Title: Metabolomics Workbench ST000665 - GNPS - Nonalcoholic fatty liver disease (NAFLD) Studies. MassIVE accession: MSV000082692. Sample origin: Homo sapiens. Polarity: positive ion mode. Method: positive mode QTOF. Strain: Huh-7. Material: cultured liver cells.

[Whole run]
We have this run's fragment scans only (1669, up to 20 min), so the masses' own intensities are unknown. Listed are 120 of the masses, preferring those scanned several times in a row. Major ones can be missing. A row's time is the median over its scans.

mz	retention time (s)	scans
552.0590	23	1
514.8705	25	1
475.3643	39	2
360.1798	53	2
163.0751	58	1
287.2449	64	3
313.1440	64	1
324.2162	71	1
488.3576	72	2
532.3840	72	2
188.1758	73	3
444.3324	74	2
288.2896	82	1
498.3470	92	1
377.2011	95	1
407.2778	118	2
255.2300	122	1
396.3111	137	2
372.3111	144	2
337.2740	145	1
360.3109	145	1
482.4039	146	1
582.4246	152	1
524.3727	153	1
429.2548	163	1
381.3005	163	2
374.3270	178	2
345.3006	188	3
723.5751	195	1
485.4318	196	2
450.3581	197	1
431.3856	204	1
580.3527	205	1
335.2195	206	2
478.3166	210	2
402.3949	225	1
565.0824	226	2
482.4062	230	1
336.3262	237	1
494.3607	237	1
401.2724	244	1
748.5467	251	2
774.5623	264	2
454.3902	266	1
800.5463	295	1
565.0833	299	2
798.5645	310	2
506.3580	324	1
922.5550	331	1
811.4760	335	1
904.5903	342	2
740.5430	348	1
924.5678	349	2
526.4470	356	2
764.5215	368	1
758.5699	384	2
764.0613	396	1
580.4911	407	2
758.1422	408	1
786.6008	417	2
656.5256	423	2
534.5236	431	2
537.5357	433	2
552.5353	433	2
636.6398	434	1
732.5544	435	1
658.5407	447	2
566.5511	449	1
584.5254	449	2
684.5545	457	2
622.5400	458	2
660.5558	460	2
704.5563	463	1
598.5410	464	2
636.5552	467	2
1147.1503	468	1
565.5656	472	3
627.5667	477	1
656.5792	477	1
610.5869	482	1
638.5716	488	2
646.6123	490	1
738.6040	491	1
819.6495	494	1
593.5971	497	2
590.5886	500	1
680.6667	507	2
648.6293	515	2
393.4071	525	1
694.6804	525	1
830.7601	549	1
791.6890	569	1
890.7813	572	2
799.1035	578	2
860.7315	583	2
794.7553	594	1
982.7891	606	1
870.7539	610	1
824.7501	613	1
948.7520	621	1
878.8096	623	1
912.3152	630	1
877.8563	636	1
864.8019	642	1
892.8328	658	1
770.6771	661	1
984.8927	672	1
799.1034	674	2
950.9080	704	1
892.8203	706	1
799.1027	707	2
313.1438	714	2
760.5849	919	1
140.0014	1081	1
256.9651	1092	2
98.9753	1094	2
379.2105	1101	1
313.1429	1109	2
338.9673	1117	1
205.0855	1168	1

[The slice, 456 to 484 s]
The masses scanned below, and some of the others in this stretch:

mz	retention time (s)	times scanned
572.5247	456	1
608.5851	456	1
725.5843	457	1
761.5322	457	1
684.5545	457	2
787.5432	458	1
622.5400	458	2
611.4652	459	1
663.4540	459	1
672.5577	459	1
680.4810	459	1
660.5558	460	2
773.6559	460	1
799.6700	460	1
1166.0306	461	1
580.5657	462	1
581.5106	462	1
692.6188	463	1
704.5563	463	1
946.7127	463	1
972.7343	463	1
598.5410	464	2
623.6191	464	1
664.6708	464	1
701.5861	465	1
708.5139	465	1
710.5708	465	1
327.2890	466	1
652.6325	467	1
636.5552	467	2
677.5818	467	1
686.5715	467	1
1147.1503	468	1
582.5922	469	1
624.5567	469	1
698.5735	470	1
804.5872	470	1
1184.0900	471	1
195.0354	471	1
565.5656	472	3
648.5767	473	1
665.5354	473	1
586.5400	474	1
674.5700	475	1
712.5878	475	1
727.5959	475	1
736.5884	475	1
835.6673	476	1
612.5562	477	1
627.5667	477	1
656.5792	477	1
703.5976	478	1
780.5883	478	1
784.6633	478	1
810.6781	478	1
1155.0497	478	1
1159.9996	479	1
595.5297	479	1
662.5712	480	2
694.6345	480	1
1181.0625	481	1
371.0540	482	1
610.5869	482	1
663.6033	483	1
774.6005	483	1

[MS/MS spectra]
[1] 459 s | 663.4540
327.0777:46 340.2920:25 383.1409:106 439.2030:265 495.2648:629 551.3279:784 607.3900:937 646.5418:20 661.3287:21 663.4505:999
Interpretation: Tris(2,4-di-tert-butylphenyl)phosphate, C42H63O4P, [M+H]+, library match (level 2). SMILES CC(C)(C)c1ccc(OP(=O)(Oc2ccc(C(C)(C)C)cc2C(C)(C)C)Oc2ccc(C(C)(C)C)cc2C(C)(C)C)c(C(C)(C)C)c1.
Peak assignments:
383.1409 C22H24O4P+
439.2030 C26H32O4P+
495.2648 C30H40O4P+
551.3279 C34H48O4P+
607.3900 C38H56O4P+ (C4H8 lost)
663.4505 C42H64O4P+ precursor

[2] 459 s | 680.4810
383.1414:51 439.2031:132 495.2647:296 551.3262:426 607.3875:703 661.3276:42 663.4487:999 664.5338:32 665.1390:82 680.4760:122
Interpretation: Elutes with scan 1, and together they fit one molecule, C42H63O4P, as [M+H]+ there and [M+NH4]+ here. So this ion is probably C42H67NO4P+.

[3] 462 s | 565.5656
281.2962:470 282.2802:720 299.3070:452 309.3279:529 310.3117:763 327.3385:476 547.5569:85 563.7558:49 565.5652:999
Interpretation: Ion formula C36H73N2O2+; adduct and structure open. (p = 1.00). Likely class: Fatty Acyls.
Peak assignments:
281.2962 C18H37N2+
282.2802 C18H36NO+
299.3070 C18H39N2O+
309.3279 C20H41N2+
310.3117 C20H40NO+
327.3385 C20H43N2O+
547.5569 C36H71N2O+ (H2O lost)
565.5652 C36H73N2O2+ precursor

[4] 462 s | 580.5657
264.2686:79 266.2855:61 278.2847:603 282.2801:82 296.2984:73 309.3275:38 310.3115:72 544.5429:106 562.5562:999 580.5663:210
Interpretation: A weak lead: Cer 37:1;O2, C37H73NO3, [M+H]+. (p = 0.57).
Peak assignments:
264.2686 C18H34N+
266.2855 C18H36N+
278.2847 C19H36N+
282.2801 C18H36NO+
310.3115 C20H40NO+
562.5562 C37H72NO2+ (H2O lost)
580.5663 C37H74NO3+ precursor

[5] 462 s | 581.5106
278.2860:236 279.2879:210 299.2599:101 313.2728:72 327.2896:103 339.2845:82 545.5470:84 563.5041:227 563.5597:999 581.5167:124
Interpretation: Best ion formula, uncertain: C36H69O5+. Much of the strong signal is not assigned to this ion.

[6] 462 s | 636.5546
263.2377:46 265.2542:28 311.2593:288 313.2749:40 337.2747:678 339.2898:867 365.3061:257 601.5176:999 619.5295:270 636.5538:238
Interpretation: Lipid: DG 36:3 (C39H70O5, [M+NH4]+).
Peak assignments:
263.2377 C18H31O+
311.2593 C19H35O3+
313.2749 C19H37O3+
337.2747 C21H37O3+
339.2898 C21H39O3+
365.3061 C23H41O3+
601.5176 C39H69O4+ (H2O + NH3 lost)
619.5295 C39H71O5+ (NH3 lost)
636.5538 C39H74NO5+ precursor

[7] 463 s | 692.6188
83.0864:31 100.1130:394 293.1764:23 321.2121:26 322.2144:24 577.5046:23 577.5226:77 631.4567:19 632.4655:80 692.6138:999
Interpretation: Low-mass fragments fit 100.1130 C6H14N+, 83.0864 C6H11+.

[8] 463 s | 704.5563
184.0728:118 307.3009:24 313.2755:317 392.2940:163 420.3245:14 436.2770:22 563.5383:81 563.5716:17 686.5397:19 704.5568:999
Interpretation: Ion formula C39H79NO7P+; adduct and structure open. (p = 1.00). Likely class: Glycerophospholipids.
Peak assignments:
184.0728 C5H15NO4P+
307.3009 C21H39O+
313.2755 C19H37O3+
392.2940 C20H43NO4P+
420.3245 C22H47NO4P+
563.5383 C37H71O3+
704.5568 C39H79NO7P+ precursor

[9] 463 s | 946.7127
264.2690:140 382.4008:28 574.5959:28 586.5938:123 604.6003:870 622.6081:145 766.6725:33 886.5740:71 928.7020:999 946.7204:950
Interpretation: Tentative: Hex2Cer 18:1;O2/22:0 (C52H99NO13, [M+H]+). Belongs to dihexosylceramide.
Peak assignments:
264.2690 C18H34N+
574.5959 C39H76NO+
586.5938 C40H76NO+
604.6003 C40H78NO2+
946.7204 C52H100NO13+ precursor

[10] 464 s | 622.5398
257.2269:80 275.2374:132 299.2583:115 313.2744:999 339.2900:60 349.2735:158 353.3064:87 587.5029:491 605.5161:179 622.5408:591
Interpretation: [M+NH4]+ of DG 16:0_19:3, C38H68O5 (rule-based lipid annotation). Chain lengths come from the fragments; sn-positions and double-bond positions are open.
Peak assignments:
257.2269 C19H29+
275.2374 C19H31O+
299.2583 C18H35O3+
313.2744 C19H37O3+
339.2900 C21H39O3+
349.2735 C22H37O3+
353.3064 C22H41O3+
587.5029 C38H67O4+ (H2O + NH3 lost)
605.5161 C38H69O5+ (NH3 lost)
622.5408 C38H72NO5+ precursor

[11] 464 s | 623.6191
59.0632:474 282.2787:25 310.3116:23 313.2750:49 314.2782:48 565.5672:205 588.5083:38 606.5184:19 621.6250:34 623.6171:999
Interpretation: Ion formula C38H79N4O2+; adduct and structure open. This ion alone may not settle the call.

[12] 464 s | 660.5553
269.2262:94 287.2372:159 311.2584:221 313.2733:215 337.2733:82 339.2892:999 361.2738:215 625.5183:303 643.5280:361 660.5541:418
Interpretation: diacylglycerol; DG 18:1_20:4; C41H70O5; [M+NH4]+. Double-bond positions are not determined.
Peak assignments:
269.2262 C20H29+
287.2372 C20H31O+
311.2584 C19H35O3+
313.2733 C19H37O3+
337.2733 C21H37O3+
339.2892 C21H39O3+
361.2738 C23H37O3+
625.5183 C41H69O4+ (H2O + NH3 lost)
643.5280 C41H71O5+ (NH3 lost)
660.5541 C41H74NO5+ precursor

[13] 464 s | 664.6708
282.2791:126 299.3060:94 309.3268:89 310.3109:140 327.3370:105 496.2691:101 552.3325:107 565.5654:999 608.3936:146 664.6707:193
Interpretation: Formula candidates: C42H86N3O2+, score 0.25.

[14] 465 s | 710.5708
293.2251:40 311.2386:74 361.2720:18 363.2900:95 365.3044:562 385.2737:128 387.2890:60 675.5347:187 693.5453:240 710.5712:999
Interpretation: diacylglycerol; DG 42:8; C45H72O5; [M+NH4]+. Sum composition; the individual chains are not resolved.
Peak assignments:
311.2386 C22H31O+
363.2900 C23H39O3+
365.3044 C23H41O3+
385.2737 C25H37O3+
387.2890 C25H39O3+
675.5347 C45H71O4+ (H2O + NH3 lost)
693.5453 C45H73O5+ (NH3 lost)
710.5712 C45H76NO5+ precursor

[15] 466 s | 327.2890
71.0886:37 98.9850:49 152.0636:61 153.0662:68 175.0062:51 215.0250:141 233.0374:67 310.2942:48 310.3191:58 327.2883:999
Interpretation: Best ion formula, uncertain: C20H39O3+. The call may need more than this one scan.

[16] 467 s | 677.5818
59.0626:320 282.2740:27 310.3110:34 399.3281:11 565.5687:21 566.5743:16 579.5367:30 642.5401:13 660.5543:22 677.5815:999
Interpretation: Best ion formula, uncertain: C41H77N2O5+. This ion alone may not settle the call.

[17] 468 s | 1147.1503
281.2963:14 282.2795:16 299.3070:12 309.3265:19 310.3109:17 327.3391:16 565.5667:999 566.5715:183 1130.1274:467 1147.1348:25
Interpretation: Ion formula C72H148N5O4+; adduct and structure open. This ion alone may not settle the call. Much of the strong signal is not assigned to this ion.

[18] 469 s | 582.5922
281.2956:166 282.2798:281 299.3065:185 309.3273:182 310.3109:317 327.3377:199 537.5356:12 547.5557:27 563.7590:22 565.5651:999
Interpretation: [M+NH4]+ of C36H72N2O2; a weak lead is N-[2-(hexadecanoylamino)ethyl]octadecanamide, CCCCCCCCCCCCCCCCCC(=O)NCCNC(=O)CCCCCCCCCCCCCCC or something close to it. (p = 0.61).
Peak assignments:
281.2956 C18H37N2+
282.2798 C18H36NO+
299.3065 C18H39N2O+
309.3273 C20H41N2+
310.3109 C20H40NO+
327.3377 C20H43N2O+
565.5651 C36H73N2O2+ (NH3 lost)

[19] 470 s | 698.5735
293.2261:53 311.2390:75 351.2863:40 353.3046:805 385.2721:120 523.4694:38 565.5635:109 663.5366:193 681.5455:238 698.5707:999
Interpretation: [M+NH4]+ of DG 19:1_22:6, C44H72O5 (rule-based lipid annotation). Double-bond positions are not determined.
Peak assignments:
293.2261 C22H29+
311.2390 C22H31O+
353.3046 C22H41O3+
663.5366 C44H71O4+ (H2O + NH3 lost)
681.5455 C44H73O5+ (NH3 lost)
698.5707 C44H76NO5+ precursor

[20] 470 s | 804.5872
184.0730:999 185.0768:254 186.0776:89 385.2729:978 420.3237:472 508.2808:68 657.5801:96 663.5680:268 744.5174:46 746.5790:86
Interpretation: Ion formula C47H83NO7P+; adduct and structure open. (p = 0.95). Likely class: Glycerophospholipids.
Peak assignments:
184.0730 C5H15NO4P+
420.3237 C22H47NO4P+
508.2808 C27H43NO6P+
657.5801 C43H77O4+

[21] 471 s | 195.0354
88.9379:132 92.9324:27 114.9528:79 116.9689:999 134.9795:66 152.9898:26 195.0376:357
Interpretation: Likely inorganic or metal-containing ion. (p = 0.80)

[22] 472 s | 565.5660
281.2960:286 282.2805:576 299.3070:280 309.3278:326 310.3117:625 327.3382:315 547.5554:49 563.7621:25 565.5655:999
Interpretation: Appears at about the same time as scan 18, and the two masses fit one molecule, C36H72N2O2, as [M+NH4]+ there and [M+H]+ here. The ion is then C36H73N2O2+.
Peak assignments:
281.2960 C18H37N2+
282.2805 C18H36NO+
299.3070 C18H39N2O+
309.3278 C20H41N2+
310.3117 C20H40NO+
327.3382 C20H43N2O+
547.5554 C36H71N2O+ (H2O lost)
565.5655 C36H73N2O2+ precursor

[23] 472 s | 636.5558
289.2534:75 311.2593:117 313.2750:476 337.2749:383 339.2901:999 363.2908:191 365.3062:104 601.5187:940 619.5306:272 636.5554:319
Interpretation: Level 3: DG 36:3 | C39H70O5 | [M+NH4]+. Only the total of carbons and double bonds is known.
Peak assignments:
289.2534 C20H33O+
311.2593 C19H35O3+
313.2750 C19H37O3+
337.2749 C21H37O3+
339.2901 C21H39O3+
363.2908 C23H39O3+
365.3062 C23H41O3+
601.5187 C39H69O4+ (H2O + NH3 lost)
619.5306 C39H71O5+ (NH3 lost)
636.5554 C39H74NO5+ precursor

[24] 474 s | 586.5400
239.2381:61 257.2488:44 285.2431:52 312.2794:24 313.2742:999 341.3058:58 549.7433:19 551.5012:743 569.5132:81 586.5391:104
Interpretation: The fragments point to diacylglycerol: DG 16:0_16:0, C35H68O5, [M+NH4]+. Branching and the place of the chain on the backbone are not determined.
Peak assignments:
239.2381 C16H31O+
257.2488 C16H33O2+
285.2431 C17H33O3+
313.2742 C19H37O3+
341.3058 C21H41O3+
551.5012 C35H67O4+ (H2O + NH3 lost)
569.5132 C35H69O5+ (NH3 lost)
586.5391 C35H72NO5+ precursor

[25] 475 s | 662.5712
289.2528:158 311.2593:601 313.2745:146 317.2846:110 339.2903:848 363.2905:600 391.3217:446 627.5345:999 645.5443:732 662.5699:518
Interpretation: Level 3: DG 38:4 | C41H72O5 | [M+NH4]+.
Peak assignments:
289.2528 C20H33O+
311.2593 C19H35O3+
313.2745 C19H37O3+
317.2846 C22H37O+
339.2903 C21H39O3+
363.2905 C23H39O3+
391.3217 C25H43O3+
627.5345 C41H71O4+ (H2O + NH3 lost)
645.5443 C41H73O5+ (NH3 lost)
662.5699 C41H76NO5+ precursor

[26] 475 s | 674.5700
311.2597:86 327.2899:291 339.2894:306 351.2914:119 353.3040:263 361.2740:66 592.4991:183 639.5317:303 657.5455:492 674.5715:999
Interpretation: Best ion formula, uncertain: C42H76NO5+.
Peak assignments:
311.2597 C19H35O3+
327.2899 C20H39O3+
339.2894 C21H39O3+
351.2914 C22H39O3+
353.3040 C22H41O3+
361.2740 C23H37O3+
657.5455 C42H73O5+ (NH3 lost)
674.5715 C42H76NO5+ precursor

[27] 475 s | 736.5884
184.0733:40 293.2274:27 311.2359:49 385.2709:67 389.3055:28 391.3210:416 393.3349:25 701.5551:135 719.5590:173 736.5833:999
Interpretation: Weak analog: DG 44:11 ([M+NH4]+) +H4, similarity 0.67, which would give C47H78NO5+. Losses from the precursor: H2O + NH3 to 701.5551.

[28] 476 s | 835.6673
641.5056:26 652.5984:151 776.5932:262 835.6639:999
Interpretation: Probably SM 42:2;O2, C47H93N2O6P, as [M+Na]+. (p = 0.81).
Peak assignments:
641.5056 C36H70N2O5P+
776.5932 C44H84NNaO6P+ (C3H9N lost)
835.6639 C47H93N2NaO6P+ precursor

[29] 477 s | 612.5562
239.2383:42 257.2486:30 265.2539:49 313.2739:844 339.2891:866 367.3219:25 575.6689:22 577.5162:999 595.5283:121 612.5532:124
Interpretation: Level 3: DG 16:0_18:1 | C37H70O5 | [M+NH4]+.
Peak assignments:
239.2383 C16H31O+
265.2539 C18H33O+
313.2739 C19H37O3+
339.2891 C21H39O3+
595.5283 C37H71O5+ (NH3 lost)
612.5532 C37H74NO5+ precursor

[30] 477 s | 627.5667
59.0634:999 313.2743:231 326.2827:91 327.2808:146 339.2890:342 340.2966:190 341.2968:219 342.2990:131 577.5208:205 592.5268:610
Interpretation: Ion formula C37H75N2O5+; adduct and structure open. This ion alone may not settle the call.

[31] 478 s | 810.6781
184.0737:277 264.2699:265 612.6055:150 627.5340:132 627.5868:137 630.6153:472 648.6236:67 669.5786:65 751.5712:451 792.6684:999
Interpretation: A weak lead: HexCer 42:2;O2, C48H91NO8, [M+H]+. (p = 0.54).
Peak assignments:
264.2699 C18H34N+
792.6684 C48H90NO7+ (H2O lost)

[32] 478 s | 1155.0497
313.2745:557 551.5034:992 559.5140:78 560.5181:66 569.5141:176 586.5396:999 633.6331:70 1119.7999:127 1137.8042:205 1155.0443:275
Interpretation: Elutes with scan 24, and the two masses fit one molecule, C35H68O5, as [M+NH4]+ there and [2M+NH4]+ here. So this ion is probably C70H140NO10+.

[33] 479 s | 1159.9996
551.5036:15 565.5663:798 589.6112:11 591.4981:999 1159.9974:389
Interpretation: Comes out with scan 24, and the two masses fit one molecule, C35H68O5, as [M+NH4]+ there and [2M+Na]+ here. That would make the ion C70H136NaO10+.

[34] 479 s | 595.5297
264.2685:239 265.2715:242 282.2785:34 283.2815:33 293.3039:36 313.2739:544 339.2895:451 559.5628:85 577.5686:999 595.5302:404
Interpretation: Elutes with scan 29, and together they fit one molecule, C37H70O5, as [M+NH4]+ there and [M+H]+ here. The ion is then C37H71O5+.

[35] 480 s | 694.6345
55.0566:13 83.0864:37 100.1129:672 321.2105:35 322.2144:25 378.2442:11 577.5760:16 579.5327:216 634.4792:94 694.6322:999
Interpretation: Formula candidates: C43H84NO5+, score 0.84. Assuming C43H84NO5+: fragment formulas: 579.5327 C37H71O4+, 83.0864 C6H11+.

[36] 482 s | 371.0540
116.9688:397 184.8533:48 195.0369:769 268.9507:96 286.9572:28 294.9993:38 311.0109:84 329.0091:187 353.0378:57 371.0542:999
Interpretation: Likely metal adduct ion. (p = 0.78)

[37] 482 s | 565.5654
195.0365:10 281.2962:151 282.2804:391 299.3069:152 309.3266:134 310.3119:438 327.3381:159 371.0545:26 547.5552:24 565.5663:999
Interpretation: This mass peaks at the same time as that of scan 18, and together they fit one molecule, C36H72N2O2, as [M+NH4]+ there and [M+H]+ here. [M+H]+ of C36H72N2O2; probably N-[2-(hexadecanoylamino)ethyl]octadecanamide, CCCCCCCCCCCCCCCCCC(=O)NCCNC(=O)CCCCCCCCCCCCCCC or a near isomer. (p = 0.73).
Peak assignments:
281.2962 C18H37N2+
282.2804 C18H36NO+
299.3069 C18H39N2O+
309.3266 C20H41N2+
310.3119 C20H40NO+
327.3381 C20H43N2O+
547.5552 C36H71N2O+ (H2O lost)
565.5663 C36H73N2O2+ precursor

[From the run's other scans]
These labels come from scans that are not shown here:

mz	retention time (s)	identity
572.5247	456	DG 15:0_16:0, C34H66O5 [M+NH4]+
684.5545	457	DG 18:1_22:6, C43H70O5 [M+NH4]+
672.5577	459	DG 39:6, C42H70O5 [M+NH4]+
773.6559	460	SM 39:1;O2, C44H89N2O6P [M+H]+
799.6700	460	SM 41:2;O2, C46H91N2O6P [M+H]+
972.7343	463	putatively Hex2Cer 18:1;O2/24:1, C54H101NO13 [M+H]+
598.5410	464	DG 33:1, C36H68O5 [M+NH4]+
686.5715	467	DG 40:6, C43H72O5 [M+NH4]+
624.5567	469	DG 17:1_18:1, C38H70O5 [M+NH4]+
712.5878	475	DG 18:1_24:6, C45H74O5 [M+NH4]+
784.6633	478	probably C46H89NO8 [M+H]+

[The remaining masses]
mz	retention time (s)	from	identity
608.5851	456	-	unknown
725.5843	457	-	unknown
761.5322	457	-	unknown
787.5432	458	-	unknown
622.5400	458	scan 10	DG 16:0_19:3, C38H68O5 [M+NH4]+
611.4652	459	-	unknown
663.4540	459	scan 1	putatively Tris(2,4-di-tert-butylphenyl)phosphate, C42H63O4P [M+H]+, usually a lab contaminant
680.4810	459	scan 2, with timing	probably [M+NH4]+ of the molecule that gives 663.4540 (putatively Tris(2,4-di-tert-butylphenyl)phosphate), usually a lab contaminant
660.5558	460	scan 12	DG 18:1_20:4, C41H70O5 [M+NH4]+
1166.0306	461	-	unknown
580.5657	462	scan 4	tentatively Cer 37:1;O2, C37H73NO3 [M+H]+
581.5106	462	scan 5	tentatively C36H69O5+ (the spectrum may be mixed)
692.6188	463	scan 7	unknown
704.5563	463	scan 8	C39H79NO7P+
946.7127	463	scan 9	tentatively Hex2Cer 18:1;O2/22:0 or an isomer, C52H99NO13 [M+H]+
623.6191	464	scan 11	probably C38H79N4O2+
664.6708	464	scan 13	unknown
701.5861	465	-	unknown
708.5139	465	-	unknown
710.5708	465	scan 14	DG 42:8, C45H72O5 [M+NH4]+
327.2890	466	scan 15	tentatively C20H39O3+
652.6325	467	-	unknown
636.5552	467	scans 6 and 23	DG 36:3, C39H70O5 [M+NH4]+
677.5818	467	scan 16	tentatively C41H77N2O5+
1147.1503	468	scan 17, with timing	probably [2M+NH4]+ of the molecule that gives 565.5656 (likely N-[2-(hexadecanoylamino)ethyl]octadecanamide or an isomer), usually a lab contaminant
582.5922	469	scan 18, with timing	probably [M+NH4]+ of the molecule that gives 565.5656 (likely N-[2-(hexadecanoylamino)ethyl]octadecanamide or an isomer), usually a lab contaminant
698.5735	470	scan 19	DG 19:1_22:6, C44H72O5 [M+NH4]+
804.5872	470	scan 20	C47H83NO7P+
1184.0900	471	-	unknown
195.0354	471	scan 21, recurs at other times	probably an inorganic or metal-containing ion (perhaps background, or a peak's tail)
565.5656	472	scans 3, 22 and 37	likely N-[2-(hexadecanoylamino)ethyl]octadecanamide or an isomer, C36H72N2O2 [M+H]+, usually a lab contaminant
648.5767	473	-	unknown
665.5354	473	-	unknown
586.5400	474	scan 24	DG 16:0_16:0, C35H68O5 [M+NH4]+
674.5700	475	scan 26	tentatively C42H76NO5+
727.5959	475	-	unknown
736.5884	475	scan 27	unknown
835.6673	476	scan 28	likely SM 42:2;O2, C47H93N2O6P [M+Na]+
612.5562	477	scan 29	DG 16:0_18:1, C37H70O5 [M+NH4]+
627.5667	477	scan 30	probably C37H75N2O5+
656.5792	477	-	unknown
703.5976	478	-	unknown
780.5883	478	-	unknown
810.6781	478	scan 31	tentatively HexCer 42:2;O2, C48H91NO8 [M+H]+
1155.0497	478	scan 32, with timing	probably [2M+NH4]+ of the molecule that gives 586.5400 (DG 16:0_16:0)
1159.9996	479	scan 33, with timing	probably [2M+Na]+ of the molecule that gives 586.5400 (DG 16:0_16:0)
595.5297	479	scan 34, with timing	probably [M+H]+ of the molecule that gives 612.5562 (DG 16:0_18:1)
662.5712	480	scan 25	DG 38:4, C41H72O5 [M+NH4]+
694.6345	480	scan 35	unknown
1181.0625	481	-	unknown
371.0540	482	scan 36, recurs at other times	probably a metal adduct ion (perhaps background, or a peak's tail)
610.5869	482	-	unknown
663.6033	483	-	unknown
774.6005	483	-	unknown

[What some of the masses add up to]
- At 459 s, 2 masses probably come from one molecule, putatively Tris(2,4-di-tert-butylphenyl)phosphate (C42H63O4P), usually a lab contaminant: 663.4540 [M+H]+ and 680.4810 [M+NH4]+.
- At 472 s, 3 masses probably come from one molecule, likely N-[2-(hexadecanoylamino)ethyl]octadecanamide or an isomer (C36H72N2O2), usually a lab contaminant: 565.5656 [M+H]+, 582.5922 [M+NH4]+ and 1147.1503 [2M+NH4]+.
- At 474 s, 3 masses probably come from one molecule, DG 16:0_16:0 (C35H68O5): 586.5400 [M+NH4]+, 1159.9996 [2M+Na]+ and 1155.0497 [2M+NH4]+.
- At 477 s, 2 masses probably come from one molecule, DG 16:0_18:1 (C37H70O5): 612.5562 [M+NH4]+ and 595.5297 [M+H]+.